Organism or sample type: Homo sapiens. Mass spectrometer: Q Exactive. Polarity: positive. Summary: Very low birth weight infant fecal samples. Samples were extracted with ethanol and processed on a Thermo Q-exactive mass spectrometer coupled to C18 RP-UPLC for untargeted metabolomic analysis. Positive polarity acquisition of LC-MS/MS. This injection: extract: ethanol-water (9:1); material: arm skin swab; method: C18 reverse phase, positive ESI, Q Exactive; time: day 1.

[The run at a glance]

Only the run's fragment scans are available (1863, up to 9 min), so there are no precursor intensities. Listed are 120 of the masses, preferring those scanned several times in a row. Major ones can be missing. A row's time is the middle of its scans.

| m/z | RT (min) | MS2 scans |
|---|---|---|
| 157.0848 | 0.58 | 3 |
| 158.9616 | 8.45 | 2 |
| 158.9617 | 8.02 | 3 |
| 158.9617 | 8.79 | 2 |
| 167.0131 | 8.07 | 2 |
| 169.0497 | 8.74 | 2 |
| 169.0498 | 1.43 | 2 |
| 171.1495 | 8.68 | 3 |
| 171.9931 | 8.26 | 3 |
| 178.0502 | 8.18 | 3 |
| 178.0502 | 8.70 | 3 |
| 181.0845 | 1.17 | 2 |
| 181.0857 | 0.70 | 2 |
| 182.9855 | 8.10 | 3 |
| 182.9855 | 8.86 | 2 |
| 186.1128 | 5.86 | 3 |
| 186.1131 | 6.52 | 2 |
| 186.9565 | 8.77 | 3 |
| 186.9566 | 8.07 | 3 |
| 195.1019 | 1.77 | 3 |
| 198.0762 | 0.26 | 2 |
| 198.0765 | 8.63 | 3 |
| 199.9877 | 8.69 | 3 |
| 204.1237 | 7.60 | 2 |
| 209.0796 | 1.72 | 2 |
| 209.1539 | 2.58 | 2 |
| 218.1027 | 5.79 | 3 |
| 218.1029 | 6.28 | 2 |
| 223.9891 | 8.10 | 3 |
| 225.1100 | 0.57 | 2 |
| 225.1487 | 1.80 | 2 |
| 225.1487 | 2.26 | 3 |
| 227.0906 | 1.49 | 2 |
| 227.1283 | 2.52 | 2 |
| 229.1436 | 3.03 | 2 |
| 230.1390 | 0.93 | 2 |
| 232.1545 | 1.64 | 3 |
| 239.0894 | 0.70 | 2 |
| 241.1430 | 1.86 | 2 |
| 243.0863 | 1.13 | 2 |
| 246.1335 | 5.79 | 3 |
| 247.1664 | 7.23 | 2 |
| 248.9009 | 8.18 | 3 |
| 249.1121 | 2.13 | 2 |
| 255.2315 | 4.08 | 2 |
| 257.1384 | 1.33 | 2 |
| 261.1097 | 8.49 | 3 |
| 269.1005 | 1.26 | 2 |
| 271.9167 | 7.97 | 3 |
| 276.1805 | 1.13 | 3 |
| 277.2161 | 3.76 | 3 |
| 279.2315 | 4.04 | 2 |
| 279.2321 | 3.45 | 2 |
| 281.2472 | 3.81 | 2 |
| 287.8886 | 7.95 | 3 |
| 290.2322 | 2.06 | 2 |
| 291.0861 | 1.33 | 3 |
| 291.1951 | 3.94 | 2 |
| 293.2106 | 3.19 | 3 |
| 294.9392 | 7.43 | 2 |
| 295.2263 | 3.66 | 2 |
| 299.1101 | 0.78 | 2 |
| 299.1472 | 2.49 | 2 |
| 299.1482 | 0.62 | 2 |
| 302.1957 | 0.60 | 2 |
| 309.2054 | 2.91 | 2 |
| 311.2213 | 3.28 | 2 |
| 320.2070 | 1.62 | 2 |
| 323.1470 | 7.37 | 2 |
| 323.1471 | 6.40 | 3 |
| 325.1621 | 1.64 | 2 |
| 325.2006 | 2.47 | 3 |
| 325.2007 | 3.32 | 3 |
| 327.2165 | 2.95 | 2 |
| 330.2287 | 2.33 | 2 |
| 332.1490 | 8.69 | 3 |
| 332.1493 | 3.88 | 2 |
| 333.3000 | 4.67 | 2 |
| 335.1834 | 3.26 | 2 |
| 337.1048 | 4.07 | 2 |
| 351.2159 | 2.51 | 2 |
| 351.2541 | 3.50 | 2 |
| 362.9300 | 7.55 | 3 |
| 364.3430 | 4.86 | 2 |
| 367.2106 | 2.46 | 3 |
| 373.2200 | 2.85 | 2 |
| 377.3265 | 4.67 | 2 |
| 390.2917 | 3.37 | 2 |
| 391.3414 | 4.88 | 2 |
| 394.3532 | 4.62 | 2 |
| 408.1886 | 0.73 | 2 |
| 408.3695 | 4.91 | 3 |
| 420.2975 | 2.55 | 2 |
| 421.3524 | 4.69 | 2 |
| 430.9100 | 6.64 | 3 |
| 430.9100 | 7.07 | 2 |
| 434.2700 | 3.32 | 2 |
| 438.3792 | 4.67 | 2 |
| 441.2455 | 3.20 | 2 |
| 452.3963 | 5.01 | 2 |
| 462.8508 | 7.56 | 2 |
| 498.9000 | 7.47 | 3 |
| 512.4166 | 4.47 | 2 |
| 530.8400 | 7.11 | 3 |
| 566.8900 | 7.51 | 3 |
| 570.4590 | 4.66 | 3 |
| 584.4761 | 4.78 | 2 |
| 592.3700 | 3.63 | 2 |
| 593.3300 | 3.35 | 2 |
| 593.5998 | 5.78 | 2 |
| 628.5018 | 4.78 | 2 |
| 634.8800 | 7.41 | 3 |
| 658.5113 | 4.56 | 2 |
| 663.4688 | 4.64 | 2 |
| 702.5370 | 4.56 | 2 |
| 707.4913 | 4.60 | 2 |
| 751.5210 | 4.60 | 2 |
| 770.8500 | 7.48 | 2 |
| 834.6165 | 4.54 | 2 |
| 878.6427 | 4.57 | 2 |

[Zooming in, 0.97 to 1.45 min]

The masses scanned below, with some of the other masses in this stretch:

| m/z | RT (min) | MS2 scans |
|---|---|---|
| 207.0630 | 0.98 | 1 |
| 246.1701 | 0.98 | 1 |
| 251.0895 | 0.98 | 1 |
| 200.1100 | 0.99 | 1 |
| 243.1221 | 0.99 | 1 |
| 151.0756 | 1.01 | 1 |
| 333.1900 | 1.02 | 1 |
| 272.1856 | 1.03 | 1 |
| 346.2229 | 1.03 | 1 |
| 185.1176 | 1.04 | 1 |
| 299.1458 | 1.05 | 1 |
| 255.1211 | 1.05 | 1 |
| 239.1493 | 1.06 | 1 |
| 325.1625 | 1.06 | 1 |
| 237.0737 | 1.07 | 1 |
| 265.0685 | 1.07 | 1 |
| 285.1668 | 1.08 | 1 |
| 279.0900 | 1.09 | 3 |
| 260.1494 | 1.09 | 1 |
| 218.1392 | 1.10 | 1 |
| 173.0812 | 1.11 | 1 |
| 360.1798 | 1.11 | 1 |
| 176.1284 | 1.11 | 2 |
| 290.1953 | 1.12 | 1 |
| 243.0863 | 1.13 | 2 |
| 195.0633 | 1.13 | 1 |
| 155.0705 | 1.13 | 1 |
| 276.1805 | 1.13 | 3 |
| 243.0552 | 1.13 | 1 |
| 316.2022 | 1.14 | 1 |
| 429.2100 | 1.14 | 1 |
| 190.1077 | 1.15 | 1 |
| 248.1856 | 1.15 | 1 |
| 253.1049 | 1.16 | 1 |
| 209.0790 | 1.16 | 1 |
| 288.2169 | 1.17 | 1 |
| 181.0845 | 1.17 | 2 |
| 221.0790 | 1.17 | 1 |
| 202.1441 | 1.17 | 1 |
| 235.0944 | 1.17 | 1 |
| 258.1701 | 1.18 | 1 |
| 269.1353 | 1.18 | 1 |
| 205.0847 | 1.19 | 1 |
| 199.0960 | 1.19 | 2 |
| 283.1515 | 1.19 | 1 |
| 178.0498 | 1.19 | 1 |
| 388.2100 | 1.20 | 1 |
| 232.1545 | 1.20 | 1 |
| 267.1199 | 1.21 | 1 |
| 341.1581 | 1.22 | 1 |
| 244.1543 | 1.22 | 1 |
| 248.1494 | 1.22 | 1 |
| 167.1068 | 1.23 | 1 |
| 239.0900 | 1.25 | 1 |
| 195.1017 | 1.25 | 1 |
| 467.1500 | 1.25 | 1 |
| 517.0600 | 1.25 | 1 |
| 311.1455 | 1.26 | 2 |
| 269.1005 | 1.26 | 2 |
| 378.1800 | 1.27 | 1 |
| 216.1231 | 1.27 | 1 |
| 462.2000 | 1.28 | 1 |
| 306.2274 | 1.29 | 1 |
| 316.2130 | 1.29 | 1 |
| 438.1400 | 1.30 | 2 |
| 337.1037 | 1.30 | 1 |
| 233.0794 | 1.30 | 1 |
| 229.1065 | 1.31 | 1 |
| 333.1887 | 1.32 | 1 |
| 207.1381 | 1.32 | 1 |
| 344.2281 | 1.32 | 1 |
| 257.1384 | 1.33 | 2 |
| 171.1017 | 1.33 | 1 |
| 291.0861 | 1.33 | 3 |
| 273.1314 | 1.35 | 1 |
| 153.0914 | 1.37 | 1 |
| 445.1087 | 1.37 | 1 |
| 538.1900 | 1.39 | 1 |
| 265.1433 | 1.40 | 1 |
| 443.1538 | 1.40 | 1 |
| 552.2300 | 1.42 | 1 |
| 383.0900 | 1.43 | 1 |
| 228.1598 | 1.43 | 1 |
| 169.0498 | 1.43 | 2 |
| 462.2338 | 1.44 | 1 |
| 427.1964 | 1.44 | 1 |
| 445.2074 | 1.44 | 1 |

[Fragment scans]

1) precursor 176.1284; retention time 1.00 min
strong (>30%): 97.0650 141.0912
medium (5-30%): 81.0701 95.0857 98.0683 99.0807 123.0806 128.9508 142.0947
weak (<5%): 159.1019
C8H18NO3+; most likely C8H14O3 as [M+NH4]+. No structure assigned. Confidence 0.97.
Structure candidates for C8H14O3 [M+NH4]+, most likely first: 5% 5-ethyl-5-[(1R)-1-hydroxyethyl]oxolan-2-one, CCC1(C(C)O)CCC(=O)O1; 5% 4-ethyl-5-oxohexanoic acid, CCC(CCC(=O)O)C(C)=O; 4% 6-(1-hydroxyethyl)-5-methyloxan-2-one, CC(O)C1OC(=O)CCC1C; 86% something else
Peaks: 159.1019 C8H15O3+; 141.0912 C8H13O2+; 99.0807 C6H11O+; 97.0650 C6H9O+; 95.0857 C7H11+; 81.0701 C6H9+

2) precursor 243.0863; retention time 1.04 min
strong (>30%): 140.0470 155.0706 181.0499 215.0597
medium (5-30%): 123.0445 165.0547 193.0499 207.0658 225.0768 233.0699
C11H15O6+; most likely C11H14O6 as [M+H]+. No structure assigned. Confidence 0.96.
Structure candidates for C11H14O6 [M+H]+, most likely first: 48% 2,3-dihydroxy-1-(4-hydroxy-3,5-dimethoxyphenyl)propan-1-one, COc1cc(C(=O)C(O)CO)cc(OC)c1O; 4% methyl 2-hydroxy-2-(4-hydroxy-3,5-dimethoxyphenyl)acetate, COC(=O)C(O)c1cc(OC)c(O)c(OC)c1; 48% something else
Peaks: 225.0768 C11H13O5+; 207.0658 C11H11O4+; 193.0499 C10H9O4+; 181.0499 C9H9O4+; 165.0547 C9H9O3+; 155.0706 C8H11O3+; 140.0470 C7H8O3+•; 123.0445 C7H7O2+

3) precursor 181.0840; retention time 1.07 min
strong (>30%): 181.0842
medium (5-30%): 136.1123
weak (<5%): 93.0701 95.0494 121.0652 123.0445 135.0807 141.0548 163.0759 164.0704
Elutes with scan 1, and the two masses fit one molecule, C8H14O3, as [M+NH4]+ there and [M+Na]+ here. The ion is then C8H14NaO3+.

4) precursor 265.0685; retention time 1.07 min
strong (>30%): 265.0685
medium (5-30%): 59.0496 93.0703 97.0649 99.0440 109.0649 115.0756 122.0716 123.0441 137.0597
Comes out with scan 2, and the two masses fit one molecule, C11H14O6, as [M+H]+ there and [M+Na]+ here. That would make the ion C11H14NaO6+.
Structure candidates for C11H14O6 [M+Na]+, most likely first: 19% diethyl 4,5-dioxocyclopentane-1,3-dicarboxylate, CCOC(=O)C1CC(C(=O)OCC)C(=O)C1=O; 13% diethyl 2,4-dioxocyclopentane-1,3-dicarboxylate, CCOC(=O)C1CC(=O)C(C(=O)OCC)C1=O; 4% O=C(O)C1C(C(=O)O)C2CCC1C21OCCO1; 64% something else
Peaks: 265.0685 C11H14NaO6+ precursor; 137.0597 C8H9O2+; 123.0441 C7H7O2+; 115.0756 C6H11O2+; 109.0649 C7H9O+; 99.0440 C5H7O2+; 97.0649 C6H9O+; 93.0703 C7H9+; 59.0496 C3H7O+

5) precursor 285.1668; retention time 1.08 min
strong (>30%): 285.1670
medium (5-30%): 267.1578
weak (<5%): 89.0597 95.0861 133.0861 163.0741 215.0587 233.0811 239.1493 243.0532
Neutral losses: H2O to 267.1578. Low-mass fragments fit 95.0861 C7H11+, 89.0597 C4H9O2+.

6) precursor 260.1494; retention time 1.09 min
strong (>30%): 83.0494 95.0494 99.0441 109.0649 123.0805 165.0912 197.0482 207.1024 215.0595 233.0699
Tentative composition C12H22NO5+. May be an in-source fragment. Confidence 0.82.
Peaks: 207.1024 C12H15O3+; 165.0912 C10H13O2+; 109.0649 C7H9O+; 99.0441 C5H7O2+; 95.0494 C6H7O+; 83.0494 C5H7O+

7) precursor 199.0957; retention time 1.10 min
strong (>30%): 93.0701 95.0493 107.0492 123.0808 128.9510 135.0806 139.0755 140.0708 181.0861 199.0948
Neutral losses: H2O to 181.0861, C2H4O2 to 139.0755, CH2O2 + H2O to 135.0806. Low-mass fragments fit 93.0701 C7H9+.

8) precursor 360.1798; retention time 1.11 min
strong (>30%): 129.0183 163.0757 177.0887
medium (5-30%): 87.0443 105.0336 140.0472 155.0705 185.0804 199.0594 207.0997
Tentatively Di(propylene glycol) dibenzoate, CC(COCC(C)OC(=O)c1ccccc1)OC(=O)c1ccccc1 or a related isomer (C20H22O5, [M+NH4]+). Confidence 0.60.
Structure candidates for C20H22O5 [M+NH4]+, most likely first: 15% Di(propylene glycol) dibenzoate, CC(COCC(C)OC(=O)c1ccccc1)OC(=O)c1ccccc1; 9% 2-(2-benzoyloxypropoxy)propyl benzoate, CC(COC(=O)c1ccccc1)OCC(C)OC(=O)c1ccccc1; 3% 2-(1-benzoyloxypropan-2-yloxy)propyl benzoate, CC(COC(=O)c1ccccc1)OC(C)COC(=O)c1ccccc1; 3% 3-(3-benzoyloxypropoxy)propyl benzoate, O=C(OCCCOCCCOC(=O)c1ccccc1)c1ccccc1; 70% something else
Peaks: 199.0594 C9H11O5+; 185.0804 C9H13O4+; 163.0757 C10H11O2+; 155.0705 C8H11O3+; 140.0472 C7H8O3+•; 129.0183 C5H5O4+; 105.0336 C7H5O+; 87.0443 C4H7O2+

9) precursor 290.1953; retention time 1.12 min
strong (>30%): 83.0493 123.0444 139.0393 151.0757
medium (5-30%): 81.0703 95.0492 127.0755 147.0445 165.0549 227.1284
Tentative composition C14H28NO5+. This scan alone may not settle the call. Confidence 0.80.
Peaks: 227.1284 C12H19O4+; 151.0757 C9H11O2+; 147.0445 C9H7O2+; 139.0393 C7H7O3+; 127.0755 C7H11O2+; 123.0444 C7H7O2+; 95.0492 C6H7O+; 83.0493 C5H7O+; 81.0703 C6H9+

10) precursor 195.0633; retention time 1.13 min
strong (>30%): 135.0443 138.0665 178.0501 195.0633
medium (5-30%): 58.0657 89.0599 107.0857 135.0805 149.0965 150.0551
Tentative composition C8H12NaO4+. This scan alone may not settle the call.

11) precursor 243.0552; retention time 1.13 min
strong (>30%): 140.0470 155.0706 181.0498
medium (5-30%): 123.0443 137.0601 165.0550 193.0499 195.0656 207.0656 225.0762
Unassigned.

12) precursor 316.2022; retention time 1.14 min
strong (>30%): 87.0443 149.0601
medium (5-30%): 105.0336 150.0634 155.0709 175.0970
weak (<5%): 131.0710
Low-mass fragments fit 87.0443 C4H7O2+.

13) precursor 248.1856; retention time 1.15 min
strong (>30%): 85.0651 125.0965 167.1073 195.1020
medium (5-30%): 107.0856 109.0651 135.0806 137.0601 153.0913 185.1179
C12H26NO4+; most likely C12H22O4 as [M+NH4]+. No structure assigned. Confidence 0.92.
Peaks: 185.1179 C10H17O3+; 167.1073 C10H15O2+; 153.0913 C9H13O2+; 135.0806 C9H11O+; 125.0965 C8H13O+; 109.0651 C7H9O+; 107.0856 C8H11+; 85.0651 C5H9O+

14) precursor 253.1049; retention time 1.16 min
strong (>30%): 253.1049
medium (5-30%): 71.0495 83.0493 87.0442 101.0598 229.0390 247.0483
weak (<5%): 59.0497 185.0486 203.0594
C11H18NaO5+; most likely C11H18O5 as [M+Na]+. No structure assigned. Confidence 0.80.
Peaks: 253.1049 C11H18NaO5+ precursor; 101.0598 C5H9O2+; 87.0442 C4H7O2+; 83.0493 C5H7O+; 71.0495 C4H7O+; 59.0497 C3H7O+

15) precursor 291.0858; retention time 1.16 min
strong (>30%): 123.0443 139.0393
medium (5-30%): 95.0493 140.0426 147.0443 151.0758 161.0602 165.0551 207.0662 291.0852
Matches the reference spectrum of epicatechin. Formula C15H14O6, ion [M+H]+, structure c12cc(O)cc(O)c1CC(O)C(c1ccc(O)c(O)c1)O2. Alternative with the same formula: 3`,4,4`,5,7-Pentahydroxyflavan (Oc1cc(O)c2c(c1)OC(c1ccc(O)c(O)c1)CC2O).
Peaks: 291.0852 C15H15O6+ precursor; 207.0662 C11H11O4+; 165.0551 C9H9O3+; 161.0602 C10H9O2+; 147.0443 C9H7O2+; 139.0393 C7H7O3+; 123.0443 C7H7O2+; 95.0493 C6H7O+

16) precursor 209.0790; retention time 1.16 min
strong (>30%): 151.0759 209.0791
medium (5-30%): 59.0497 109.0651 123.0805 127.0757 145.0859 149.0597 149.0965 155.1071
Low-mass fragments fit 59.0497 C3H7O+.

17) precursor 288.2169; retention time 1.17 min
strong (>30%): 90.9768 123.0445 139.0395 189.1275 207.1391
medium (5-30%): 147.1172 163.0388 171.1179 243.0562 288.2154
Tentative composition C15H30NO4+. This scan alone may not settle the call. Confidence 0.73.
Peaks: 288.2154 C15H30NO4+ precursor; 207.1391 C13H19O2+; 189.1275 C13H17O+; 171.1179 C13H15+; 147.1172 C11H15+; 139.0395 C7H7O3+; 123.0445 C7H7O2+

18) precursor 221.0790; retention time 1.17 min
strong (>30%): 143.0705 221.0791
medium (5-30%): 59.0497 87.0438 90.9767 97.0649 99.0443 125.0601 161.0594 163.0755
Tentative composition C10H14NaO4+. This scan alone may not settle the call. Confidence 0.85.
Structure candidates for C10H14O4 [M+Na]+, most likely first: 13% Guaifenesin, COc1ccccc1OCC(O)CO; 87% something else
Peaks: 221.0791 C10H14NaO4+ precursor; 163.0755 C10H11O2+; 161.0594 C10H9O2+; 143.0705 C7H11O3+; 125.0601 C7H9O2+; 99.0443 C5H7O2+; 97.0649 C6H9O+; 87.0438 C4H7O2+; 59.0497 C3H7O+

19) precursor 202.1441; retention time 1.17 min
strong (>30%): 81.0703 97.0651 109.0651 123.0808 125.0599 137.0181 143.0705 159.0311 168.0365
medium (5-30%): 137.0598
C10H20NO3+; most likely C10H16O3 as [M+NH4]+. No structure assigned. Confidence 0.80.
Peaks: 143.0705 C7H11O3+; 125.0599 C7H9O2+; 109.0651 C7H9O+; 97.0651 C6H9O+; 81.0703 C6H9+

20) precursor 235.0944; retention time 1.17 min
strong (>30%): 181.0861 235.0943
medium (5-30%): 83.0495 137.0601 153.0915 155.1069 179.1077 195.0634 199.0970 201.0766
Tentative composition C11H16NaO4+. Another ion of the same compound would help confirm this. Confidence 0.86.
Peaks: 235.0943 C11H16NaO4+ precursor; 199.0970 C10H15O4+; 195.0634 C8H12NaO4+; 181.0861 C10H13O3+; 155.1069 C9H15O2+; 153.0915 C9H13O2+; 137.0601 C8H9O2+; 83.0495 C5H7O+

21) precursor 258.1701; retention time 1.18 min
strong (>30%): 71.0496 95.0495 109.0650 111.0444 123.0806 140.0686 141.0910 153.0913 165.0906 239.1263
Composition C13H24NO4+; not identified further. This scan alone may not settle the call. Confidence 0.96.
Peaks: 165.0906 C10H13O2+; 153.0913 C9H13O2+; 141.0910 C8H13O2+; 111.0444 C6H7O2+; 109.0650 C7H9O+; 95.0495 C6H7O+; 71.0496 C4H7O+

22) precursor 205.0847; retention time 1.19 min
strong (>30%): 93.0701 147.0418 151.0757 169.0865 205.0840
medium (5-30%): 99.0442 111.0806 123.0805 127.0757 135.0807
Tentative composition C10H14NaO3+. This scan alone may not settle the call. Confidence 0.78.
Peaks: 205.0840 C10H14NaO3+ precursor; 169.0865 C9H13O3+; 151.0757 C9H11O2+; 147.0418 C7H8NaO2+; 135.0807 C9H11O+; 127.0757 C7H11O2+; 111.0806 C7H11O+; 99.0442 C5H7O2+; 93.0701 C7H9+

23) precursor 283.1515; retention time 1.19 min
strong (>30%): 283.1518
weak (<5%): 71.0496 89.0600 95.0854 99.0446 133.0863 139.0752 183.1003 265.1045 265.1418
Tentative composition C13H24NaO5+. This scan alone may not settle the call. Confidence 0.77.
Peaks: 283.1518 C13H24NaO5+ precursor; 265.1418 C13H22NaO4+; 183.1003 C8H16NaO3+; 139.0752 C8H11O2+; 133.0863 C6H13O3+; 99.0446 C5H7O2+; 95.0854 C7H11+; 89.0600 C4H9O2+; 71.0496 C4H7O+

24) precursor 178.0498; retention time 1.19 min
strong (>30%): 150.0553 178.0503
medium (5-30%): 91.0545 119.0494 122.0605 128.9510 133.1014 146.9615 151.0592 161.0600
Tentative composition C9H8NO3+. Confidence 0.62.
Peaks: 178.0503 C9H8NO3+ precursor; 150.0553 C8H8NO2+; 122.0605 C7H8NO+; 119.0494 C8H7O+; 91.0545 C7H7+

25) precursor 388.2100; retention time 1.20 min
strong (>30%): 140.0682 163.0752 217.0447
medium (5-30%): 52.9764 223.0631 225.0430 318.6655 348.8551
Tentative composition C22H30NO5+. Some main peaks are unassigned, so the spectrum may be mixed.

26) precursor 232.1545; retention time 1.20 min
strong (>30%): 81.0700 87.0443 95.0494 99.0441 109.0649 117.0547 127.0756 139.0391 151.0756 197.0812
Composition C11H22NO4+; not identified further. Confidence 0.98.
Peaks: 151.0756 C9H11O2+; 127.0756 C7H11O2+; 117.0547 C5H9O3+; 109.0649 C7H9O+; 99.0441 C5H7O2+; 95.0494 C6H7O+; 87.0443 C4H7O2+; 81.0700 C6H9+

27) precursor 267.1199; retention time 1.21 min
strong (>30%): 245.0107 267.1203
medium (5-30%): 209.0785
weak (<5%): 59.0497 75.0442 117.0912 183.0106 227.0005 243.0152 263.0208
C12H20NaO5+; most likely C12H20O5 as [M+Na]+. No structure assigned.

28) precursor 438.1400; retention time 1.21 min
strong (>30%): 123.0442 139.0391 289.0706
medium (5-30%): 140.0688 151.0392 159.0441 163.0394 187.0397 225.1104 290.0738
C20H24NO10+; most likely C20H20O10 as [M+NH4]+. No structure assigned. Confidence 0.96.
Peaks: 289.0706 C15H13O6+; 187.0397 C11H7O3+; 163.0394 C9H7O3+; 159.0441 C10H7O2+; 151.0392 C8H7O3+; 139.0391 C7H7O3+; 123.0442 C7H7O2+

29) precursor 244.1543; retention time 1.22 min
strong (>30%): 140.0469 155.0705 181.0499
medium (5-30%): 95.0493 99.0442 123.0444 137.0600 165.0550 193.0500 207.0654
C12H22NO4+; most likely C12H18O4 as [M+NH4]+. No structure assigned. Confidence 0.77.
Peaks: 155.0705 C8H11O3+; 140.0469 C7H8O3+•; 123.0444 C7H7O2+; 99.0442 C5H7O2+; 95.0493 C6H7O+

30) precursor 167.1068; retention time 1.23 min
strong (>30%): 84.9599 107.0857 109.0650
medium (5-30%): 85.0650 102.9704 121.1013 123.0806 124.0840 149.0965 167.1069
C10H15O2+; most likely C10H14O2 as [M+H]+. No structure assigned. Confidence 0.82.
Peaks: 167.1069 C10H15O2+ precursor; 149.0965 C10H13O+; 121.1013 C9H13+; 109.0650 C7H9O+; 107.0857 C8H11+; 85.0650 C5H9O+

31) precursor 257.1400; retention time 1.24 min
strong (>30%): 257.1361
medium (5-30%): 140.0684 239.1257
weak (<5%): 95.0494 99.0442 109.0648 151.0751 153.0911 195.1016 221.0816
Unassigned.

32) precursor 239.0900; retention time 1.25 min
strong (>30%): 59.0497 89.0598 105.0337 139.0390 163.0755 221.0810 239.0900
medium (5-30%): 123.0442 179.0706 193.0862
Tentative composition C12H15O5+. This scan alone may not settle the call. Confidence 0.78.
Peaks: 239.0900 C12H15O5+ precursor; 221.0810 C12H13O4+; 193.0862 C11H13O3+; 179.0706 C10H11O3+; 163.0755 C10H11O2+; 139.0390 C7H7O3+; 123.0442 C7H7O2+; 105.0337 C7H5O+; 89.0598 C4H9O2+; 59.0497 C3H7O+

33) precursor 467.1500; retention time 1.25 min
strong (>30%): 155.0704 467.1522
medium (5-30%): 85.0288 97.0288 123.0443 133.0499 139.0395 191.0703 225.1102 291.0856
Tentative composition C20H28NaO11+. This scan alone may not settle the call. Confidence 0.62.
Structure candidates for C20H28O11 [M+Na]+, most likely first: 11% C=CC1C(OC2OC(CO)C(O)C(O)C2O)OC=C(C(=O)OC)C1C=CCC(=O)OC; 89% something else
Peaks: 467.1522 C20H28NaO11+ precursor; 225.1102 C10H18NaO4+; 191.0703 C11H11O3+; 155.0704 C8H11O3+; 139.0395 C7H7O3+; 133.0499 C5H9O4+; 123.0443 C7H7O2+; 97.0288 C5H5O2+; 85.0288 C4H5O2+

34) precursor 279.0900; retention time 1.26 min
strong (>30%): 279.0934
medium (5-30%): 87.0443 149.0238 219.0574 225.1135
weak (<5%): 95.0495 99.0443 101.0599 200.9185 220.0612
Formula candidates: C14H16ClN2O2+, score 0.31. Low-mass fragments fit 87.0443 C4H7O2+.

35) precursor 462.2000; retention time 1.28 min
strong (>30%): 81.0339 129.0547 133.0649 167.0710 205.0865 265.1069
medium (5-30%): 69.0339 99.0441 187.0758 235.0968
C20H32NO11+; most likely C20H28O11 as [M+NH4]+. No structure assigned. Confidence 0.81.
Peaks: 265.1069 C14H17O5+; 235.0968 C13H15O4+; 205.0865 C12H13O3+; 187.0758 C12H11O2+; 167.0710 C9H11O3+; 133.0649 C9H9O+; 129.0547 C6H9O3+; 99.0441 C5H7O2+; 81.0339 C5H5O+; 69.0339 C4H5O+

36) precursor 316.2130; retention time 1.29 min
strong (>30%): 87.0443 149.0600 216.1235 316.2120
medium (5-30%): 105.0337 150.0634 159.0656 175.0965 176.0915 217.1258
C16H30NO5+; most likely C16H29NO5 as [M+H]+. No structure assigned. This scan alone may not settle the call. Confidence 0.88.
Structure candidates for C16H29NO5 [M+H]+, most likely first: 40% COC(=O)CCC(=O)OCCN1C(C)(C)CC(O)CC1(C)C; 5% C=C(CC(=O)OC)OOCCN1C(C)(C)CC(O)CC1(C)C; 3% COC(=O)CCC(=O)OCCN1C(C)(C)CCC(O)C1(C)C; 52% something else
Peaks: 316.2120 C16H30NO5+ precursor; 216.1235 C10H18NO4+; 176.0915 C7H14NO4+; 175.0965 C8H15O4+; 159.0656 C7H11O4+; 149.0600 C9H9O2+; 105.0337 C7H5O+; 87.0443 C4H7O2+

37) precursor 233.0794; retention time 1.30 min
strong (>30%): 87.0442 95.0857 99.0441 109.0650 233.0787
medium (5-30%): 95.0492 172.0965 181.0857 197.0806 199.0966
Tentative composition C11H14NaO4+. This scan alone may not settle the call. Confidence 0.85.
Peaks: 233.0787 C11H14NaO4+ precursor; 197.0806 C10H13O4+; 181.0857 C10H13O3+; 109.0650 C7H9O+; 99.0441 C5H7O2+; 95.0857 C7H11+; 95.0492 C6H7O+; 87.0442 C4H7O2+

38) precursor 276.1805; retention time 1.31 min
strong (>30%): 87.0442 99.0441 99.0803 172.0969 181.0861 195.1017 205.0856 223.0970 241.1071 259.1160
Tentative composition C13H26NO5+. Another ion of the same compound would help confirm this. Confidence 0.78.
Peaks: 195.1017 C11H15O3+; 181.0861 C10H13O3+; 172.0969 C8H14NO3+; 99.0803 C6H11O+; 99.0441 C5H7O2+; 87.0442 C4H7O2+

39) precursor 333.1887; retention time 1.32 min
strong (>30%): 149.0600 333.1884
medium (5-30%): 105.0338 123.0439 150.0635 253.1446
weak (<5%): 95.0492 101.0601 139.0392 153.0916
Tentative composition C14H30NaO7+. Another ion of the same compound would help confirm this. Confidence 0.70.
Peaks: 333.1884 C14H30NaO7+ precursor; 149.0600 C9H9O2+; 139.0392 C7H7O3+; 123.0439 C7H7O2+; 105.0338 C7H5O+

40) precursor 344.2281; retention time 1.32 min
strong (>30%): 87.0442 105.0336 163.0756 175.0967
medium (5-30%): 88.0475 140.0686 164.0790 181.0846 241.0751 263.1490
Likely heptaethylene glycol, OCCOCCOCCOCCOCCOCCOCCO (C14H30O8, [M+NH4]+). Confidence 0.72.
Structure candidates for C14H30O8 [M+NH4]+, most likely first: 72% heptaethylene glycol, OCCOCCOCCOCCOCCOCCOCCO; 28% something else
Peaks: 263.1490 C12H23O6+; 175.0967 C8H15O4+; 163.0756 C10H11O2+; 105.0336 C7H5O+; 87.0442 C4H7O2+

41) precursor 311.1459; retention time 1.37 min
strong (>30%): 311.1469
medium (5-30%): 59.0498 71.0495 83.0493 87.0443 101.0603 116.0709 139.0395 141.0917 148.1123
Tentative composition C14H24NaO6+. This scan alone may not settle the call. Confidence 0.74.
Peaks: 311.1469 C14H24NaO6+ precursor; 141.0917 C8H13O2+; 139.0395 C7H7O3+; 101.0603 C5H9O2+; 87.0443 C4H7O2+; 83.0493 C5H7O+; 71.0495 C4H7O+; 59.0498 C3H7O+

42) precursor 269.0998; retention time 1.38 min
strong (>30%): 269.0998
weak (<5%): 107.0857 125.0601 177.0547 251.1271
Tentative composition C11H18NaO6+. Another ion of the same compound would help confirm this. Confidence 0.89.
Peaks: 269.0998 C11H18NaO6+ precursor; 177.0547 C10H9O3+; 125.0601 C7H9O2+; 107.0857 C8H11+

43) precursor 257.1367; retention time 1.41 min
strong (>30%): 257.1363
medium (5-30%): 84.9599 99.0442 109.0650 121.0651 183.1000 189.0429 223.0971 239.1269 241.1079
Neutral losses: H2O to 239.1269.

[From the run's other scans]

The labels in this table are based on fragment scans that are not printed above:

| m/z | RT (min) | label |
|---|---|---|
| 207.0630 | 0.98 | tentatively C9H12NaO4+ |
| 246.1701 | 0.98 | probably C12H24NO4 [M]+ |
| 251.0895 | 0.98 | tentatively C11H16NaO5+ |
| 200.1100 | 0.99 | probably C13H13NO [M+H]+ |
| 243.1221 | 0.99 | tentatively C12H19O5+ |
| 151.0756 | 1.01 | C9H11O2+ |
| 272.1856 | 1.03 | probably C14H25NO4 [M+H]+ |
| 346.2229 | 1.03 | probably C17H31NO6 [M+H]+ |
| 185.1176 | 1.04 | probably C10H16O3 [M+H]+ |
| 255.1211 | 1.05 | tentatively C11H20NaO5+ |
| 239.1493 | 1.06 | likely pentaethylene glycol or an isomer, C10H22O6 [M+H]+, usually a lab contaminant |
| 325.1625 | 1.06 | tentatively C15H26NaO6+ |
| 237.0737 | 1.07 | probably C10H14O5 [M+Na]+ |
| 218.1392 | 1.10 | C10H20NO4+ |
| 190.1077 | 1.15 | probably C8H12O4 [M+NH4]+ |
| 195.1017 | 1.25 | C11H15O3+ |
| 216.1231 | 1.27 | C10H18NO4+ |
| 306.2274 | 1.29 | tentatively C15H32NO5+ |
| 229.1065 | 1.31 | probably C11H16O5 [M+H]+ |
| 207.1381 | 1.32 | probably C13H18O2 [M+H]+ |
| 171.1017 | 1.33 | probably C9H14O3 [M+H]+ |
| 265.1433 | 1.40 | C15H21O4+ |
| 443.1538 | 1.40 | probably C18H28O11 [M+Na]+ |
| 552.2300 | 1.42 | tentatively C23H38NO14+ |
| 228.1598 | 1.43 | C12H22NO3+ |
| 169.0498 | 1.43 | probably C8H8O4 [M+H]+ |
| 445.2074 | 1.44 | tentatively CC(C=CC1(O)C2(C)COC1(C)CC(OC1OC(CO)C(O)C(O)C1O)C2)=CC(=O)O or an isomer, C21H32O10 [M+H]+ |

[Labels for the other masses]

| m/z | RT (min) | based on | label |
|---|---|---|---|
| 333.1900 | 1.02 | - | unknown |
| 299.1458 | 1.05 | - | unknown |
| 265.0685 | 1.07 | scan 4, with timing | probably [M+Na]+ of the molecule that gives 243.0863 (C11H14O6) |
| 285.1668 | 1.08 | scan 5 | unknown |
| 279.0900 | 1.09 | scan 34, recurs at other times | unknown (perhaps background, or a peak's tail) |
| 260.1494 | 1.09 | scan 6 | tentatively C12H22NO5+ |
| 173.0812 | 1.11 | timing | probably [M+H]+ of the molecule that gives 190.1077 (C8H12O4) |
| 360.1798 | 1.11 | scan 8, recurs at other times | tentatively Di(propylene glycol) dibenzoate or an isomer, C20H22O5 [M+NH4]+, usually a lab contaminant (perhaps background, or a peak's tail) |
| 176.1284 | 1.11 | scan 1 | probably C8H14O3 [M+NH4]+ |
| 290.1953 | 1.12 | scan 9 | tentatively C14H28NO5+ |
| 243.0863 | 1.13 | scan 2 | probably C11H14O6 [M+H]+ |
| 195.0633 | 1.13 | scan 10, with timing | probably [M+Na]+ of the molecule that gives 190.1077 (C8H12O4) |
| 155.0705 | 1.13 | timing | probably [M+H-H2O]+ of the molecule that gives 190.1077 (C8H12O4) |
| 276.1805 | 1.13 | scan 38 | tentatively C13H26NO5+ |
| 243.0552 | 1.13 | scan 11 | unknown |
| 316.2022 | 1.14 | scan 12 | unknown |
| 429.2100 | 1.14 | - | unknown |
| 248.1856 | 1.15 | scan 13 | probably C12H22O4 [M+NH4]+ |
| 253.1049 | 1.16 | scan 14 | probably C11H18O5 [M+Na]+ |
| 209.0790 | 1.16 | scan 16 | unknown |
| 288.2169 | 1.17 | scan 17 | tentatively C15H30NO4+ |
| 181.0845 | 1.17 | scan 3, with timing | probably [M+Na]+ of the molecule that gives 176.1284 (C8H14O3) |
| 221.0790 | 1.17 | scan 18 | tentatively C10H14NaO4+ |
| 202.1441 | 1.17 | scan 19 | probably C10H16O3 [M+NH4]+ |
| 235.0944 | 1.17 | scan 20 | tentatively C11H16NaO4+ |
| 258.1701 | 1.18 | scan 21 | probably C13H24NO4+ |
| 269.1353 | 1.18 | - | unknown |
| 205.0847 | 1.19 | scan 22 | tentatively C10H14NaO3+ |
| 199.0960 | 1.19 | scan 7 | unknown |
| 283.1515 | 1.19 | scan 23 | tentatively C13H24NaO5+ |
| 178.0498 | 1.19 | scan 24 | tentatively C9H8NO3+ |
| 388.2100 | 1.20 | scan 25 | tentatively C22H30NO5+ (the spectrum may be mixed) |
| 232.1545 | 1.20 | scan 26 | C11H22NO4+ |
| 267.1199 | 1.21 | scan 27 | probably C12H20O5 [M+Na]+ |
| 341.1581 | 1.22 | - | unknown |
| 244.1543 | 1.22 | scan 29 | probably C12H18O4 [M+NH4]+ |
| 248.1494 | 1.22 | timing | probably [M+NH4]+ of the molecule that gives 253.1049 (C11H18O5) |
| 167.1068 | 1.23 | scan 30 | probably C10H14O2 [M+H]+ |
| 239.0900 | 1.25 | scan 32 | tentatively C12H15O5+ |
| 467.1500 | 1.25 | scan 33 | tentatively C20H28NaO11+ |
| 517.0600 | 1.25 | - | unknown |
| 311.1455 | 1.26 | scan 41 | tentatively C14H24NaO6+ |
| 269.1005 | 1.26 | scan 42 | tentatively C11H18NaO6+ |
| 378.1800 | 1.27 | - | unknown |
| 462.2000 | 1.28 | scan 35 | probably C20H28O11 [M+NH4]+ |
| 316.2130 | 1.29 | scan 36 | probably C16H29NO5 [M+H]+ |
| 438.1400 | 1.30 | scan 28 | probably C20H20O10 [M+NH4]+ |
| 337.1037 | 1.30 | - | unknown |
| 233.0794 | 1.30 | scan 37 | tentatively C11H14NaO4+ |
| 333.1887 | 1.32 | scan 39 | tentatively C14H30NaO7+ |
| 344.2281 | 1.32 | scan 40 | likely heptaethylene glycol, C14H30O8 [M+NH4]+, usually a lab contaminant |
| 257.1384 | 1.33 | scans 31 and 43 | unknown |
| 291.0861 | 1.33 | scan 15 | putatively epicatechin or an isomer, C15H14O6 [M+H]+ |
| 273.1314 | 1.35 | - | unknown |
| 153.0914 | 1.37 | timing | probably [M+H-H2O]+ of the molecule that gives 171.1017 (C9H14O3) |
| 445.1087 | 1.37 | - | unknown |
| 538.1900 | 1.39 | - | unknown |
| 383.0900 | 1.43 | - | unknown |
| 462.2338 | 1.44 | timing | probably [M+NH4]+ of the molecule that gives 445.2074 (C21H32O10) |
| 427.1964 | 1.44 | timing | probably [M+H-H2O]+ of the molecule that gives 445.2074 (C21H32O10) |

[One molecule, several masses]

- At 1.11 min, 2 masses probably come from one molecule, C8H14O3: 176.1284 [M+NH4]+ and 181.0845 [M+Na]+.
- At 1.13 min, 2 masses probably come from one molecule, C11H14O6: 243.0863 [M+H]+ and 265.0685 [M+Na]+.
- At 1.15 min, 4 masses probably come from one molecule, C8H12O4: 190.1077 [M+NH4]+, 173.0812 [M+H]+, 195.0633 [M+Na]+ and 155.0705 [M+H-H2O]+.
- At 1.16 min, 2 masses probably come from one molecule, C11H18O5: 253.1049 [M+Na]+ and 248.1494 [M+NH4]+.
- At 1.33 min, 2 masses probably come from one molecule, C9H14O3: 171.1017 [M+H]+ and 153.0914 [M+H-H2O]+.
- At 1.44 min, 3 masses probably come from one molecule, tentatively CC(C=CC1(O)C2(C)COC1(C)CC(OC1OC(CO)C(O)C(O)C1O)C2)=CC(=O)O or an isomer (C21H32O10): 445.2074 [M+H]+, 462.2338 [M+NH4]+ and 427.1964 [M+H-H2O]+.